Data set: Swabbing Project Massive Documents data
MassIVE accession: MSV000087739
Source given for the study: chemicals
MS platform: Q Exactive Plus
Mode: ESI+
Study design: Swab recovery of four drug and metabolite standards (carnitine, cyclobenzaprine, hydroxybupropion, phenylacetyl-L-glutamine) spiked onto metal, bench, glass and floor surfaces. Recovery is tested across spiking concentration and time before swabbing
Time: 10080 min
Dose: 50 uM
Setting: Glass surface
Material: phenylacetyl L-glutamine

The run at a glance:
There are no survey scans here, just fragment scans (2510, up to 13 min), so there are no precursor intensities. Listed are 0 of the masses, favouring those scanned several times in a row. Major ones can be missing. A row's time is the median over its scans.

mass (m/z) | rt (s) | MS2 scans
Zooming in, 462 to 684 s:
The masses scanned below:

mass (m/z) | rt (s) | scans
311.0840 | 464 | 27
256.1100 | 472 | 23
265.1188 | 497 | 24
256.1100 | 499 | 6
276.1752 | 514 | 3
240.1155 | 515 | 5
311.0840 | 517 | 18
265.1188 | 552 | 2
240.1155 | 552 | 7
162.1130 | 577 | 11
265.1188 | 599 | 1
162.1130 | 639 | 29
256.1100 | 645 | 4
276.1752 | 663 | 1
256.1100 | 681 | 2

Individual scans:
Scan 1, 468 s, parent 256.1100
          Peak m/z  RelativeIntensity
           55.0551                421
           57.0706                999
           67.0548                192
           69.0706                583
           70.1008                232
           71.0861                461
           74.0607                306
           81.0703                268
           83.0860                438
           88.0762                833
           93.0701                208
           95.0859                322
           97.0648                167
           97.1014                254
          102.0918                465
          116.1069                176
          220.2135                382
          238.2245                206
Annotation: Likely formula C13H18ClNO2 ([M+H]+, ion C13H19ClNO2+). This scan alone may not settle the call. Estimated probability 0.71.
Peaks: 55.0551: C4H7+; 57.0706: C4H9+; 67.0548: C5H7+; 69.0706: C5H9+; 71.0861: C5H11+; 74.0607: C3H8NO+; 81.0703: C6H9+; 83.0860: C6H11+; 88.0762: C4H10NO+; 93.0701: C7H9+; 95.0859: C7H11+; 97.0648: C6H9O+; 97.1014: C7H13+; 102.0918: C5H12NO+; 116.1069: C6H14NO+

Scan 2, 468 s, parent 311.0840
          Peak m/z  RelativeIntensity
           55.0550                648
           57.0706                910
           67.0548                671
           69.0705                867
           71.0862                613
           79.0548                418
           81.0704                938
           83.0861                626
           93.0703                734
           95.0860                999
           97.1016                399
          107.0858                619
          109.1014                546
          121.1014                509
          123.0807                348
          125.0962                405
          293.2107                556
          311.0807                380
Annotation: Fragments with one fitting formula: 109.1014 C8H13+, 107.0858 C8H11+, 97.1016 C7H13+, 95.0860 C7H11+, 93.0703 C7H9+, 83.0861 C6H11+, 81.0704 C6H9+, 79.0548 C6H7+, 71.0862 C5H11+, 69.0705 C5H9+, 67.0548 C5H7+, 57.0706 C4H9+, 55.0550 C4H7+. Candidate ion formulas, none certain: C18H16O3P+ 0.44; C19H16ClO2+ 0.40.

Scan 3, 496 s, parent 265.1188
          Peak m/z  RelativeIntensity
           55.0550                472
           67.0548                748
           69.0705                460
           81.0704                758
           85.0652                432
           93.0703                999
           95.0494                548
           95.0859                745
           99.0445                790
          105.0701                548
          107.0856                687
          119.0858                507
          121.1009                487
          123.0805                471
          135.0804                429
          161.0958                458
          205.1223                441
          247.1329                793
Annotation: [M+H]+ of C13H16N2O4, probably Phenylacetylglutamine, NC(=O)CCC(NC(=O)Cc1ccccc1)C(=O)O. Estimated probability 0.75. Likely class: Carboxylic acids and derivatives. This scan alone may not settle the call.
Possible structures for C13H16N2O4 [M+H]+ (probability): 75% Phenylacetylglutamine, NC(=O)CCC(NC(=O)Cc1ccccc1)C(=O)O; 25% something else
Peaks: 55.0550: C4H7+; 67.0548: C5H7+; 69.0705: C5H9+; 81.0704: C6H9+; 85.0652: C5H9O+; 93.0703: C7H9+ (piece *Cc1ccccc1); 95.0494: C6H7O+; 95.0859: C7H11+; 99.0445: C5H7O2+; 105.0701: C8H9+; 107.0856: C8H11+; 119.0858: C9H11+; 123.0805: C8H11O+; 135.0804: C9H11O+; 161.0958: C11H13O+

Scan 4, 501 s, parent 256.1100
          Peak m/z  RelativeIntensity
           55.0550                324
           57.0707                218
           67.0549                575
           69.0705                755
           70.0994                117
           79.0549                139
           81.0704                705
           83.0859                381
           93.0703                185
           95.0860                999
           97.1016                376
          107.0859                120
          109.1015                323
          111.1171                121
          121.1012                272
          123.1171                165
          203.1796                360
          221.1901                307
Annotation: Tentative composition C13H19ClNO2+. This scan alone may not settle the call. Estimated probability 0.71.
Peaks: 55.0550: C4H7+; 57.0707: C4H9+; 67.0549: C5H7+; 69.0705: C5H9+; 79.0549: C6H7+; 81.0704: C6H9+; 83.0859: C6H11+; 93.0703: C7H9+; 95.0860: C7H11+; 97.1016: C7H13+; 107.0859: C8H11+; 109.1015: C8H13+; 111.1171: C8H15+; 123.1171: C9H15+

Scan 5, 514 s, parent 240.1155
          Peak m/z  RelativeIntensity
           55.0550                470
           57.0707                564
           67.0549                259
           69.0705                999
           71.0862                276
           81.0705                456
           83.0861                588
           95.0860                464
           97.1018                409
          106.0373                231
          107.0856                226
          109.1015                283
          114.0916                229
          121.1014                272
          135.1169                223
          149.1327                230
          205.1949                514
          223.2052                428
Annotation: Tentative composition C13H19ClNO+. Estimated probability 0.53.
Peaks: 55.0550: C4H7+; 57.0707: C4H9+; 67.0549: C5H7+; 69.0705: C5H9+; 71.0862: C5H11+; 81.0705: C6H9+; 83.0861: C6H11+; 95.0860: C7H11+; 97.1018: C7H13+; 107.0856: C8H11+; 109.1015: C8H13+; 114.0916: C6H12NO+; 135.1169: C10H15+; 149.1327: C11H17+ (loss of C2H2ClNO)

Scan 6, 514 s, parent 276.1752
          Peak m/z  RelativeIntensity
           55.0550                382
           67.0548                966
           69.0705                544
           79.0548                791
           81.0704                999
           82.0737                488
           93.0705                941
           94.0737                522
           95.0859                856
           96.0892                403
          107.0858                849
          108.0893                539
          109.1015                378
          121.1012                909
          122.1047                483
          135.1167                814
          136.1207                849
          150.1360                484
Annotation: Composition C20H22N+; not identified further. This scan alone may not settle the call. Estimated probability 0.96.
Peaks: 55.0550: C4H7+; 67.0548: C5H7+; 69.0705: C5H9+; 79.0548: C6H7+; 81.0704: C6H9+; 93.0705: C7H9+; 95.0859: C7H11+; 107.0858: C8H11+; 109.1015: C8H13+; 135.1167: C10H15+

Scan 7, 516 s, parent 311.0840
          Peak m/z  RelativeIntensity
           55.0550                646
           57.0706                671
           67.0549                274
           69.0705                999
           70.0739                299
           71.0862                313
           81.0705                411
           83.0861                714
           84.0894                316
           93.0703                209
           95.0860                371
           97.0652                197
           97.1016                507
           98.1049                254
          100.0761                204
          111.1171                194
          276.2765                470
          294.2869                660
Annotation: Fragments with one fitting formula: 97.1016 C7H13+, 95.0860 C7H11+, 93.0703 C7H9+, 83.0861 C6H11+, 81.0705 C6H9+, 71.0862 C5H11+, 69.0705 C5H9+, 67.0549 C5H7+, 57.0706 C4H9+, 55.0550 C4H7+.

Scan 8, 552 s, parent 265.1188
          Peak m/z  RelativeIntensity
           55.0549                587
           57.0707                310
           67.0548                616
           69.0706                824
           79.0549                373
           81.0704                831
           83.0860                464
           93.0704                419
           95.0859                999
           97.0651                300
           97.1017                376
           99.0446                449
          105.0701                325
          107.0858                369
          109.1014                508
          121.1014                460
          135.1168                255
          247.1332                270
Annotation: Composition C13H17N2O4+; not identified further. This scan alone may not settle the call. Estimated probability 0.93.
Peaks: 55.0549: C4H7+; 57.0707: C4H9+; 67.0548: C5H7+; 69.0706: C5H9+; 79.0549: C6H7+; 81.0704: C6H9+; 83.0860: C6H11+; 93.0704: C7H9+; 95.0859: C7H11+; 97.0651: C6H9O+; 97.1017: C7H13+; 99.0446: C5H7O2+; 105.0701: C8H9+; 107.0858: C8H11+; 109.1014: C8H13+; 135.1168: C10H15+

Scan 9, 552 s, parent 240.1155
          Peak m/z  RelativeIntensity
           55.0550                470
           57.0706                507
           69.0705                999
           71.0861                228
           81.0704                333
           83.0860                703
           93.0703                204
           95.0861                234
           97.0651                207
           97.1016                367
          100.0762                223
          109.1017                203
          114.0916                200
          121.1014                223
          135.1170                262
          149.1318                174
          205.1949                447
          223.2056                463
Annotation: Tentative composition C13H19ClNO+. Estimated probability 0.53.
Peaks: 55.0550: C4H7+; 57.0706: C4H9+; 69.0705: C5H9+; 71.0861: C5H11+; 81.0704: C6H9+; 83.0860: C6H11+; 93.0703: C7H9+; 95.0861: C7H11+; 97.0651: C6H9O+; 97.1016: C7H13+; 100.0762: C5H10NO+; 109.1017: C8H13+; 114.0916: C6H12NO+; 135.1170: C10H15+; 149.1318: C11H17+ (loss of C2H2ClNO)

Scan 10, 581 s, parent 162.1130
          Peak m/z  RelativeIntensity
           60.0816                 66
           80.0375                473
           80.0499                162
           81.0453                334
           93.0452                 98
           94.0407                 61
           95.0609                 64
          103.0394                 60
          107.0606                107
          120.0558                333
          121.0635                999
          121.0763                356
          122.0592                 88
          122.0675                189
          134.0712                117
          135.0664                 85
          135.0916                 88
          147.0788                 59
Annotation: Composition C7H16NO3+; not identified further. This scan alone may not settle the call. Some main peaks are unassigned, so the spectrum may be mixed.

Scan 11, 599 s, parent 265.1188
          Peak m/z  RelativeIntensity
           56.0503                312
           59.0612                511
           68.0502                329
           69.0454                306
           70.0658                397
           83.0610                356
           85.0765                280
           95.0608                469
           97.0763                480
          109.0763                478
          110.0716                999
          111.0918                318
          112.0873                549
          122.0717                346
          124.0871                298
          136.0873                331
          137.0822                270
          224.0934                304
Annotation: Tentative composition C13H17N2O4+. This spectrum alone may not be enough to confirm it. Estimated probability 0.70.
Peaks: 56.0503: C3H6N+; 59.0612: C2H7N2+; 68.0502: C4H6N+; 69.0454: C3H5N2+; 70.0658: C4H8N+; 83.0610: C4H7N2+; 85.0765: C4H9N2+; 95.0608: C5H7N2+; 97.0763: C5H9N2+; 109.0763: C6H9N2+; 111.0918: C6H11N2+; 122.0717: C8H10O+•; 136.0873: C9H12O+•; 137.0822: C5H13O4+; 224.0934: C11H14NO4+ (loss of C2H3N)

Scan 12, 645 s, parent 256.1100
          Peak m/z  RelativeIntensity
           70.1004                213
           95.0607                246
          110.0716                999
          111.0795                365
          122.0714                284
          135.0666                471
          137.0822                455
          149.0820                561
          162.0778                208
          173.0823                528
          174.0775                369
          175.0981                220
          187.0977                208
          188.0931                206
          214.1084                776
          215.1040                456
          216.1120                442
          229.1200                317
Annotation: Reads as magnesium adduct ion (MgC18H16+). Estimated probability 0.51.

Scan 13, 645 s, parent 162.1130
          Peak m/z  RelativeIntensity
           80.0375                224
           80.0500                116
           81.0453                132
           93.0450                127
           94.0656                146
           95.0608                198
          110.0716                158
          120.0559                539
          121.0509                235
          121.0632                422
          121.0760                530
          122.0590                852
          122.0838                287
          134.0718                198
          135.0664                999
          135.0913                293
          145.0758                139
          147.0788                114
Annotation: Composition C7H16NO3+; not identified further. This scan alone may not settle the call.

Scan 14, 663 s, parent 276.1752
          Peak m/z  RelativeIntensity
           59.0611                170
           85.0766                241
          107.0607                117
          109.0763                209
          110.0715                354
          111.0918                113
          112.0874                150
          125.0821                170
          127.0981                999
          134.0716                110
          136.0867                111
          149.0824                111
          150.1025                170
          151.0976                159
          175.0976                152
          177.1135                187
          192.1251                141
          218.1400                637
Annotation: Fragments with one fitting formula: 111.0918 C6H11N2+, 85.0766 C4H9N2+, 59.0611 C2H7N2+.

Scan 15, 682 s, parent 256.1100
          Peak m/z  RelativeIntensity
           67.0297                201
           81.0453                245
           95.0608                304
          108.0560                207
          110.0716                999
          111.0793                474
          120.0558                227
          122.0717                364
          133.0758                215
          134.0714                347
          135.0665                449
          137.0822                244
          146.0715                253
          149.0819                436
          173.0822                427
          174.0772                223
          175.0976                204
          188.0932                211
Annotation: Fragments with one fitting formula: 133.0758 C8H9N2+, 95.0608 C5H7N2+, 81.0453 C4H5N2+, 67.0297 C3H3N2+.

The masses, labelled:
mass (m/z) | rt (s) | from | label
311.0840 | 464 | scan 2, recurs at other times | unknown (perhaps background, or a peak's tail)
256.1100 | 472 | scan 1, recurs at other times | probably C13H18ClNO2 [M+H]+ (perhaps background, or a peak's tail)
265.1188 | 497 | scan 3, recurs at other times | likely Phenylacetylglutamine, C13H16N2O4 [M+H]+ (perhaps background, or a peak's tail)
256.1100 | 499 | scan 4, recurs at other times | tentatively C13H19ClNO2+ (perhaps background, or a peak's tail)
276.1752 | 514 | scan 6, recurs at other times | probably C20H22N+ (perhaps background, or a peak's tail)
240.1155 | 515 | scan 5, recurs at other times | tentatively C13H19ClNO+ (perhaps background, or a peak's tail)
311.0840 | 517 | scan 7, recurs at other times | unknown (perhaps background, or a peak's tail)
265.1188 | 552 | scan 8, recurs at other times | probably C13H17N2O4+ (perhaps background, or a peak's tail)
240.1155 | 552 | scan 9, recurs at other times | tentatively C13H19ClNO+ (perhaps background, or a peak's tail)
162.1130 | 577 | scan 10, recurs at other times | probably C7H16NO3+ (the spectrum may be mixed) (perhaps background, or a peak's tail)
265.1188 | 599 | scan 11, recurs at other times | tentatively C13H17N2O4+ (perhaps background, or a peak's tail)
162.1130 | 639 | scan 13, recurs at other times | probably C7H16NO3+ (perhaps background, or a peak's tail)
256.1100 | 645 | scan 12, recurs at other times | probably a magnesium adduct ion (perhaps background, or a peak's tail)
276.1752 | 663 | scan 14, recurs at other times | unknown (perhaps background, or a peak's tail)
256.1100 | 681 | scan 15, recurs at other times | unknown (perhaps background, or a peak's tail)